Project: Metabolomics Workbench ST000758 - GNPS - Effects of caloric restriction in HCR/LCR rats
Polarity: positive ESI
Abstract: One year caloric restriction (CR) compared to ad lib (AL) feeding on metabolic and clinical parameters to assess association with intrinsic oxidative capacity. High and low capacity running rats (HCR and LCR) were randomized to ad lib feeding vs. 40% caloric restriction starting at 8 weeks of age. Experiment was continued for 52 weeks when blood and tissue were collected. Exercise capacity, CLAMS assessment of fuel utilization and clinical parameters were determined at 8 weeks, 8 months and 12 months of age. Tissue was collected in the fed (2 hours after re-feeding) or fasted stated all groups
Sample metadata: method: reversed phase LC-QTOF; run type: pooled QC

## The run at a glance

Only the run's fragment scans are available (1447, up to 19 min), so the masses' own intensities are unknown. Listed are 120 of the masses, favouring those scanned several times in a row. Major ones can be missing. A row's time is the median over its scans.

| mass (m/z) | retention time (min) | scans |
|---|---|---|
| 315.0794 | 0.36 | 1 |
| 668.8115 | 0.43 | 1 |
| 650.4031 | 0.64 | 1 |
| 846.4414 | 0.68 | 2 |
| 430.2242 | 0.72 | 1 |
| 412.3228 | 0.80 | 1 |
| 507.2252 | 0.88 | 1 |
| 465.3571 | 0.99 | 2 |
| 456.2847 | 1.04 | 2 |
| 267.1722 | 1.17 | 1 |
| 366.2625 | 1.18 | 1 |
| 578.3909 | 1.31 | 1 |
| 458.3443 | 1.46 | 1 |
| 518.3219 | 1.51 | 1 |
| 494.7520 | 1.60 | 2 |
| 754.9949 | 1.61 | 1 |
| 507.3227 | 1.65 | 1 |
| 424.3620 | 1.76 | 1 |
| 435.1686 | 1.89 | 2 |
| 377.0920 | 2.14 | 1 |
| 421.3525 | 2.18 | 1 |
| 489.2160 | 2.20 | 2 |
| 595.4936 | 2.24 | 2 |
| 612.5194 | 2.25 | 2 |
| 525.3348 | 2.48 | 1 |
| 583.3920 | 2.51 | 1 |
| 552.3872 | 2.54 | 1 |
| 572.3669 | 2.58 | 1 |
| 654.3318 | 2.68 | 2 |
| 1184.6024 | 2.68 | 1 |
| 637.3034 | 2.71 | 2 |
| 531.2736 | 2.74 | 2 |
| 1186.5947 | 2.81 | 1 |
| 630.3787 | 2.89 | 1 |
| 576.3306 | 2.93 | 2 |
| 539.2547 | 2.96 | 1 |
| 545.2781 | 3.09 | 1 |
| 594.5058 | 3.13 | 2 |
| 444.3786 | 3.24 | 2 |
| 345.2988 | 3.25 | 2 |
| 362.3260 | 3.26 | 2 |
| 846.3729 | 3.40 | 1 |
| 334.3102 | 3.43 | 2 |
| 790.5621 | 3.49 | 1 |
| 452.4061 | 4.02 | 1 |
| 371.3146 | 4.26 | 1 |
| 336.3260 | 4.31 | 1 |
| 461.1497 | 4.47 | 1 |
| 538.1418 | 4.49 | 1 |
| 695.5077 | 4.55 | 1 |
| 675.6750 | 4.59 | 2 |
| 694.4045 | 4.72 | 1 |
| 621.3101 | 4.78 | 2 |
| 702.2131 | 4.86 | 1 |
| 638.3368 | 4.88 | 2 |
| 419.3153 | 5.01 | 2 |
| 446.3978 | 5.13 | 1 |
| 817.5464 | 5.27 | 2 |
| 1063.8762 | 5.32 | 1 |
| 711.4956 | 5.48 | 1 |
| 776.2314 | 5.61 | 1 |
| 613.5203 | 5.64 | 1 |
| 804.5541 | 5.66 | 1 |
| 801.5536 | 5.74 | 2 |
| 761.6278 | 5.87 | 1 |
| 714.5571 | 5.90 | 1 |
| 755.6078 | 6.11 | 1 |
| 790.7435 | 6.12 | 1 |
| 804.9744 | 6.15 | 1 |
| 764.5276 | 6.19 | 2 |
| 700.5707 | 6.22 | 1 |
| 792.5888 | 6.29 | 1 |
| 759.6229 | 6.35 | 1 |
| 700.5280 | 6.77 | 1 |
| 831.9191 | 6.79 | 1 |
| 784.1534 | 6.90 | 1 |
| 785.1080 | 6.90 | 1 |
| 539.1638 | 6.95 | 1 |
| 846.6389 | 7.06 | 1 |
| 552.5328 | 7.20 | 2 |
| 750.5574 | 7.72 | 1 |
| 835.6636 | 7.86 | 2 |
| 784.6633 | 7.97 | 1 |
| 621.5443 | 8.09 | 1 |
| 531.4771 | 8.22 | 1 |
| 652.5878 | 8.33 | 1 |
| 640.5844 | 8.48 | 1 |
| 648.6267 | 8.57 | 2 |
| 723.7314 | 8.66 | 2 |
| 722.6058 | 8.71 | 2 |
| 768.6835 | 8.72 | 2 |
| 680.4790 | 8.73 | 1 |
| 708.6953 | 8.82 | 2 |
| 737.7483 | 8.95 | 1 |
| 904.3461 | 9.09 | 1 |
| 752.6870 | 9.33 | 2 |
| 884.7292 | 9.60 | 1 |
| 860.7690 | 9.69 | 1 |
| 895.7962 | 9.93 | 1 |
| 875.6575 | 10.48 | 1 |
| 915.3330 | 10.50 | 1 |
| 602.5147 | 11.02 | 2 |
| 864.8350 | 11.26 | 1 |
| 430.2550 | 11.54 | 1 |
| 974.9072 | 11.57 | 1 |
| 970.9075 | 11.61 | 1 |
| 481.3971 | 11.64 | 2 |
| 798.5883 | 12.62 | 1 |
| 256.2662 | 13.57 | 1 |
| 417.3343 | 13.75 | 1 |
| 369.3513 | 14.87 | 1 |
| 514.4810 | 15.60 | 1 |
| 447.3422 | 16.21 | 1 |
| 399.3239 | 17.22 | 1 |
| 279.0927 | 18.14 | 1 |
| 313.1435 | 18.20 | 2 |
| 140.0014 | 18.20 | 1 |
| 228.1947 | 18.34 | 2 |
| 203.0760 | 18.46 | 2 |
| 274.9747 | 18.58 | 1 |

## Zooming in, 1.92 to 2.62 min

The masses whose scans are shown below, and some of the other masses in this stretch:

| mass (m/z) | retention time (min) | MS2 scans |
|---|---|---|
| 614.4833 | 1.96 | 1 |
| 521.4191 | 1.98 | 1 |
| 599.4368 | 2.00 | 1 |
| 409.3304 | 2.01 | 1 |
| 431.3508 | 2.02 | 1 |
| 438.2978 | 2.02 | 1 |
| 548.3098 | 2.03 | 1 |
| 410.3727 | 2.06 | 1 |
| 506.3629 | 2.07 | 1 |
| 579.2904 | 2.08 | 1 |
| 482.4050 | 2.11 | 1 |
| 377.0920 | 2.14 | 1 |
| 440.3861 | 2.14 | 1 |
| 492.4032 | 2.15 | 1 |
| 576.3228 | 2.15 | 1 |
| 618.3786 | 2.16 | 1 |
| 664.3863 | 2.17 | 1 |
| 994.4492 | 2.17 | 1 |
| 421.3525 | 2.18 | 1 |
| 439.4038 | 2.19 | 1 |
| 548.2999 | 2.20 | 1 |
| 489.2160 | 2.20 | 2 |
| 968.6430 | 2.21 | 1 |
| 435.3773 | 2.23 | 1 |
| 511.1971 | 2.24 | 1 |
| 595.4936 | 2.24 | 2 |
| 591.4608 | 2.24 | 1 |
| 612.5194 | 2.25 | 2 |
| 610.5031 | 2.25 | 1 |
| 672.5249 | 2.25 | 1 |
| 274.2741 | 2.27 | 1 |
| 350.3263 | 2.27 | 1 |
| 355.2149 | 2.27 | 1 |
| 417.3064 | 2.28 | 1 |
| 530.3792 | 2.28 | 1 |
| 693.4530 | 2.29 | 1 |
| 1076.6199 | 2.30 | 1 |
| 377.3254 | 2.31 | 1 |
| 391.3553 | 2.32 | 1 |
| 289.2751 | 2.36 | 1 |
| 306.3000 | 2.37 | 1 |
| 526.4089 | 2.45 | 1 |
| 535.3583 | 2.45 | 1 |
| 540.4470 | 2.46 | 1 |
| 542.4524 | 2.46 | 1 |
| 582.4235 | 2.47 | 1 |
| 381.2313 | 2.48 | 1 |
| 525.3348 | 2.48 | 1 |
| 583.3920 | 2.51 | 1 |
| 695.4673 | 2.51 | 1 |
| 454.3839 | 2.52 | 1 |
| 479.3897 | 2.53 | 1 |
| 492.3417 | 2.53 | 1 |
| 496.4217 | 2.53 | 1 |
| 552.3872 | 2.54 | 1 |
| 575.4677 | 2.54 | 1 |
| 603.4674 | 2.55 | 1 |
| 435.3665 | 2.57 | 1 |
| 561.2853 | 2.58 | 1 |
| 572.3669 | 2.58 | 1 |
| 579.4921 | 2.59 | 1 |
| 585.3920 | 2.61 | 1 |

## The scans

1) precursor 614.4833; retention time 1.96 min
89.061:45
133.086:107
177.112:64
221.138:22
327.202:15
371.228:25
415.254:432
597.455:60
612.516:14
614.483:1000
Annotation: C31H68NO10+; most likely C31H64O10 as [M+NH4]+. No structure assigned.
Candidates for C31H64O10 [M+NH4]+, with the chance of each:
  CCCCCCCCCCCCCOCCOCCOCCOCCOCCOCCOCCOCCOCCO 0.05
  CCCCCCCC(CCCCC)OCCOCCOCCOCCOCCOCCOCCOCCOCCO 0.05
  CCCCCCCCCCCC(C)OCCOCCOCCOCCOCCOCCOCCOCCOCCO (in silico) 0.03
  none of these 0.87
Peak formulas, by exact mass:
  89.061: C4H9O2+
  133.086: C6H13O3+
  177.112: C8H17O4+
  221.138: C10H21O5+
  371.228: C16H35O9+
  415.254: C18H39O10+
  597.455: C31H65O10+
  614.483: precursor

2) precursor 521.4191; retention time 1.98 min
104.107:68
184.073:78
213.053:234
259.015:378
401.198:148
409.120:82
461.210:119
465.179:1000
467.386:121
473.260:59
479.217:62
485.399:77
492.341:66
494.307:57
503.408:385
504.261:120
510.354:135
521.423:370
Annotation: Tentative composition C32H57O5+.

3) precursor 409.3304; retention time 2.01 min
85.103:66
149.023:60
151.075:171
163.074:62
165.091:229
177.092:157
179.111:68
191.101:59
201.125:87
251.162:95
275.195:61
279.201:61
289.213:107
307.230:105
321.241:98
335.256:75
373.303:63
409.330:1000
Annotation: Tentative composition C25H45O4+.

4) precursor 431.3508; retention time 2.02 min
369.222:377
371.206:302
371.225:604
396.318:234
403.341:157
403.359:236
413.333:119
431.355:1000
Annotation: Tentative composition C28H47O3+. May be an in-source fragment.

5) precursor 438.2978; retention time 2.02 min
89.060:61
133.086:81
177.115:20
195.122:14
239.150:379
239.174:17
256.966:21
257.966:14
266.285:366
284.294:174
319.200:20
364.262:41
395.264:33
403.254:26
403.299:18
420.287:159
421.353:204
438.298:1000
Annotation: Tentative composition C21H45NO6P+.
Peak formulas, by exact mass:
  266.285: C18H36N+
  284.294: C18H38NO+
  364.262: C18H39NO4P+
  420.287: C21H43NO5P+
  438.298: precursor

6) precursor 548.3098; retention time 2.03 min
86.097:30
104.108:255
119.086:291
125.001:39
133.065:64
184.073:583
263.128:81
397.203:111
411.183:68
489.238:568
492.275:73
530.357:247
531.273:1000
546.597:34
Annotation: Mass differences fit C3H9N to 489.238. Fragments with one fitting formula: 119.086 C9H11+, 104.108 C5H14NO+. Commonly read as 104.108 (choline), though other structures fit.

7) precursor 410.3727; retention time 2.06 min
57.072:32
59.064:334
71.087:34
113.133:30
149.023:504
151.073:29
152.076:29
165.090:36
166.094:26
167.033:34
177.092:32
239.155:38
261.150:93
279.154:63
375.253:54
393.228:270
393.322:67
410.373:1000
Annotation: Fragments with one fitting formula: 113.133 C8H17+, 71.087 C5H11+.

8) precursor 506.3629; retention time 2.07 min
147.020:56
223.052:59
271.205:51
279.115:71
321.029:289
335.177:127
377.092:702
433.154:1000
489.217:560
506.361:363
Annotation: Tentative composition C26H53NO6P+. Some main peaks are unassigned, so the spectrum may be mixed.

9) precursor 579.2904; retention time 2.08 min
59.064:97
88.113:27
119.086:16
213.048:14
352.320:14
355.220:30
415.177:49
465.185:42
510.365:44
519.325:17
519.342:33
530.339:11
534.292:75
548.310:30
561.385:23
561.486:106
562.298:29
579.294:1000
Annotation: Fragments with one fitting formula: 119.086 C9H11+, 88.113 C5H14N+.

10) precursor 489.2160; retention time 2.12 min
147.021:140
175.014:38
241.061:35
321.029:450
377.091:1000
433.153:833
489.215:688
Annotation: Tentative composition C23H39O7P2+. This ion alone may not settle the call.
Peak formulas, by exact mass:
  147.021: C5H8O3P+
  321.029: C11H15O7P2+
  377.091: C15H23O7P2+
  433.153: C19H31O7P2+
  489.215: precursor

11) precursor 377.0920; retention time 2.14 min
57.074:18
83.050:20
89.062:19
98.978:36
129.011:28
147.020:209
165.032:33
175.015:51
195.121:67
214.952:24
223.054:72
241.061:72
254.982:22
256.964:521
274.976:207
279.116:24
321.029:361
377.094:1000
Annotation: Reads as iron adduct ion (FeC17H23NO5+).

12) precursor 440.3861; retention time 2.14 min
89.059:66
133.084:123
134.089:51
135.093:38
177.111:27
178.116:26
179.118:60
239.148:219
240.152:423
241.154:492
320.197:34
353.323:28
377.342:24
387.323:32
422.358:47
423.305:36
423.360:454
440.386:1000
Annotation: Mass differences fit NH3 to 423.360. Fragments with one fitting formula: 89.059 C4H9O2+.

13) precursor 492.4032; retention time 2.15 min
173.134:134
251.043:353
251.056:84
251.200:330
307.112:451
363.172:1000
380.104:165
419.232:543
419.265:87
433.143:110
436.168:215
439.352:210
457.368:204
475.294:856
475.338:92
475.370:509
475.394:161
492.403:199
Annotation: Mass differences fit H2O + NH3 to 457.368. Fragments with one fitting formula: 173.134 C13H17+.

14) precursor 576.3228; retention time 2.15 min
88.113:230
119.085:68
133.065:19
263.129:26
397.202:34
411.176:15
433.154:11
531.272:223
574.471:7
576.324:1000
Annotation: Fragments with one fitting formula: 119.085 C9H11+, 88.113 C5H14N+. Formula candidates: C26H52NNaO9P+, score 0.35.

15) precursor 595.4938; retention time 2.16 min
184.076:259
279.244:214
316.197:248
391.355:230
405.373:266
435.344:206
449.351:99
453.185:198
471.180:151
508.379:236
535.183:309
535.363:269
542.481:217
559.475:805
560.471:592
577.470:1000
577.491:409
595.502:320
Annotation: Tentative composition C36H67O6+. A better scan would help confirm this.

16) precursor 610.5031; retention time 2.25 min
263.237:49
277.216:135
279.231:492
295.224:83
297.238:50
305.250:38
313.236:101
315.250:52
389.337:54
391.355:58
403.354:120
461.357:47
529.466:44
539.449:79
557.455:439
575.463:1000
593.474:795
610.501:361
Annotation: Tentative composition C36H68NO6+. This ion alone may not settle the call.

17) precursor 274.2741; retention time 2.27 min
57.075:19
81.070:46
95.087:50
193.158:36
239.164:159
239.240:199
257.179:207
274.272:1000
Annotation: Composition C16H36NO2+; not identified further. A better scan would help confirm this.

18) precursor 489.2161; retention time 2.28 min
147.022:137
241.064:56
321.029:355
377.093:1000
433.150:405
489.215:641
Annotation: Tentative composition C23H39O7P2+. This ion alone may not settle the call.
Peak formulas, by exact mass:
  147.022: C5H8O3P+
  321.029: C11H15O7P2+
  377.093: C15H23O7P2+
  489.215: precursor

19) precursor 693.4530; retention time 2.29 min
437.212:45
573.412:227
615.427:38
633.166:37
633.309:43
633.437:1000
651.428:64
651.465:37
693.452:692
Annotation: C34H70KO11+; most likely C34H70O11 as [M+K]+. No structure assigned. This ion alone may not settle the call.
Peak formulas, by exact mass:
  573.412: C30H62KO7+
  633.437: C32H66KO9+
  693.452: precursor

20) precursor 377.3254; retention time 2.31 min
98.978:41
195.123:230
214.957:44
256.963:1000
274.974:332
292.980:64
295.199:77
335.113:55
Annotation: Tentative composition C21H45O5+.

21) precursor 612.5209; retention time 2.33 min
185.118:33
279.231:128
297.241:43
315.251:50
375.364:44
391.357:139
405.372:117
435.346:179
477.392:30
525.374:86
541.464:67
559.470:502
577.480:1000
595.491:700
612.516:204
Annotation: C36H70NO6+; most likely C36H66O6 as [M+NH4]+. No structure assigned.
Peak formulas, by exact mass:
  279.231: C18H31O2+
  375.364: C26H47O+
  391.357: C26H47O2+
  405.372: C27H49O2+
  541.464: C36H61O3+
  559.470: C36H63O4+
  577.480: C36H65O5+
  595.491: C36H67O6+
  612.516: precursor

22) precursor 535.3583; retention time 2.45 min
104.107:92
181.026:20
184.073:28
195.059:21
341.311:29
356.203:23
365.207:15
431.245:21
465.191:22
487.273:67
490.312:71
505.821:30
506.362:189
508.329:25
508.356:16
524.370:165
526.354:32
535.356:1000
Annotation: Fragments with one fitting formula: 104.107 C5H14NO+. Commonly read as 104.107 (choline), though other structures fit.

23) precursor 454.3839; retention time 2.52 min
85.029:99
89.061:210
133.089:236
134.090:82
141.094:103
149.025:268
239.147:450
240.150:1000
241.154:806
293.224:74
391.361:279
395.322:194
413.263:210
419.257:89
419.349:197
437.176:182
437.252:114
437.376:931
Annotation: Mass differences fit H2O + NH3 to 419.349. Fragments with one fitting formula: 89.061 C4H9O2+, 85.029 C4H5O2+. Commonly read as 89.061 (polyethylene glycol unit), though other structures fit.

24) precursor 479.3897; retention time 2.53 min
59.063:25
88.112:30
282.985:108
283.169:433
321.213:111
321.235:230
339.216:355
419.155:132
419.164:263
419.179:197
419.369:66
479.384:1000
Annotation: Mass differences fit C2H4O2 to 419.369. Fragments with one fitting formula: 88.112 C5H14N+.

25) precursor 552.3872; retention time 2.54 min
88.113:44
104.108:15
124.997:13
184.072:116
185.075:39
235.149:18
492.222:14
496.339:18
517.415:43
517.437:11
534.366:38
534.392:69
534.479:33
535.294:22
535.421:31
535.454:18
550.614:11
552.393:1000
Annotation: Fragments with one fitting formula: 104.108 C5H14NO+, 88.113 C5H14N+.

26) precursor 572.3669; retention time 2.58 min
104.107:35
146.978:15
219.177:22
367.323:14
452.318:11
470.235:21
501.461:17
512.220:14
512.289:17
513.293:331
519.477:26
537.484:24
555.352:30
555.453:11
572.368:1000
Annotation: Composition C28H56NNaO7P+; not identified further. This ion alone may not settle the call.

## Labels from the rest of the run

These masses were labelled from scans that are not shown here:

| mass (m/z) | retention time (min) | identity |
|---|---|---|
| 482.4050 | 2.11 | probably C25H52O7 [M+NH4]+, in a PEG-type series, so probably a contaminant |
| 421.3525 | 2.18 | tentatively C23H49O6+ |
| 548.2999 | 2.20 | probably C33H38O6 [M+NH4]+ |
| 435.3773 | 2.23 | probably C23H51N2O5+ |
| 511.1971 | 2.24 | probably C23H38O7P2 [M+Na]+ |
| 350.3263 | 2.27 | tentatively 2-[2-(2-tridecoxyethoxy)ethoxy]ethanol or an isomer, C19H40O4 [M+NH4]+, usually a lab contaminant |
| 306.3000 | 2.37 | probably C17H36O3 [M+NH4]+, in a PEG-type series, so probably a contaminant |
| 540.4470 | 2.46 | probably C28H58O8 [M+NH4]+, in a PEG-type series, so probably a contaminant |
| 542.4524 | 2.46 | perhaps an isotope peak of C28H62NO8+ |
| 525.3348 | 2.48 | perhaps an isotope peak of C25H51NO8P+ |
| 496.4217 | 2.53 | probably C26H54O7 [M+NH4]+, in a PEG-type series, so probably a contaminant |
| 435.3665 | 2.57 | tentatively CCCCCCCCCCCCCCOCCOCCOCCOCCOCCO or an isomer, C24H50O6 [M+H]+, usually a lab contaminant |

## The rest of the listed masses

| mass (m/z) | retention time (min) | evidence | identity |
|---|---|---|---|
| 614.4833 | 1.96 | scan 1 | probably C31H64O10 [M+NH4]+, in a PEG-type series, so probably a contaminant |
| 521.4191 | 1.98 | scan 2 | tentatively C32H57O5+ |
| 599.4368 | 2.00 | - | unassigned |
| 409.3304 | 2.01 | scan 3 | tentatively C25H45O4+ |
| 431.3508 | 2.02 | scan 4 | tentatively C28H47O3+ |
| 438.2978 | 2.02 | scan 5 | tentatively C21H45NO6P+ |
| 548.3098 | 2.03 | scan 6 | unassigned |
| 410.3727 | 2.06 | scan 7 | unassigned |
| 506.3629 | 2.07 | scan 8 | tentatively C26H53NO6P+ (the spectrum may be mixed) |
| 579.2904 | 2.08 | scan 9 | unassigned |
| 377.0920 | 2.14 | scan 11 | probably an iron adduct ion |
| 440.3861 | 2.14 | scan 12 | unassigned |
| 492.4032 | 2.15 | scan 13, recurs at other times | unassigned (perhaps background, or a peak's tail) |
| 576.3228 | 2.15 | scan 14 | unassigned |
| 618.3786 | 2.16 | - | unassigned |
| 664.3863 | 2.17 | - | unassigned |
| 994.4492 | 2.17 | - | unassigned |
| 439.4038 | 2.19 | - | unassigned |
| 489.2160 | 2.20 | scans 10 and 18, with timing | probably [M+H]+ of the molecule that gives 511.1971 (C23H38O7P2) |
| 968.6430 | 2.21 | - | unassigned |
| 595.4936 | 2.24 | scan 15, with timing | probably [M+H]+ of the molecule that gives 612.5194 (C36H66O6) |
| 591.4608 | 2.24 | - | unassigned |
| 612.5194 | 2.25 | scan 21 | probably C36H66O6 [M+NH4]+ |
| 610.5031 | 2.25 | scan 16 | tentatively C36H68NO6+ |
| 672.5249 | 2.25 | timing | probably [M+NH4]+ of the molecule that gives 693.4530 (C34H70O11) |
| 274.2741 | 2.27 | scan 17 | probably C16H36NO2+ |
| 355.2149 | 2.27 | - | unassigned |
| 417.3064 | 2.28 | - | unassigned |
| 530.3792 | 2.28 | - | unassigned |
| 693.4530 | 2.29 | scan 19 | probably C34H70O11 [M+K]+ |
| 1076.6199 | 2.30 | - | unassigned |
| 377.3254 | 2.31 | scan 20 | tentatively C21H45O5+ |
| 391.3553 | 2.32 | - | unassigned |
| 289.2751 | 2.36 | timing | probably [M+H]+ of the molecule that gives 306.3000 (C17H36O3), in a PEG-type series, so probably a contaminant |
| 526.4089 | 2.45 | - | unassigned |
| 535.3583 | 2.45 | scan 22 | unassigned |
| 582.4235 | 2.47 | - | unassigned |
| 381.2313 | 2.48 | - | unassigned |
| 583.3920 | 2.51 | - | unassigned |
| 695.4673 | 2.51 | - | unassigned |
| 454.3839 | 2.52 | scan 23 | unassigned |
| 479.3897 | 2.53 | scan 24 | unassigned |
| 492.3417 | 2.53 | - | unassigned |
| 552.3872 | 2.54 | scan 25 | unassigned |
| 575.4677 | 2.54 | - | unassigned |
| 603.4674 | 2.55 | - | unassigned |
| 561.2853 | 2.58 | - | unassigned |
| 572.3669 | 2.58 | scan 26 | probably C28H56NNaO7P+ |
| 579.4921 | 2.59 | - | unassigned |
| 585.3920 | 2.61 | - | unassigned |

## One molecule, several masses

- At 2.24 min, 2 masses probably come from one molecule, C23H38O7P2: 511.1971 [M+Na]+ and 489.2160 [M+H]+.
- At 2.25 min, 2 masses probably come from one molecule, C36H66O6: 612.5194 [M+NH4]+ and 595.4936 [M+H]+.
- At 2.29 min, 2 masses probably come from one molecule, C34H70O11: 693.4530 [M+K]+ and 672.5249 [M+NH4]+.
- At 2.37 min, 2 masses probably come from one molecule, C17H36O3, in a PEG-type series, so probably a contaminant: 306.3000 [M+NH4]+ and 289.2751 [M+H]+.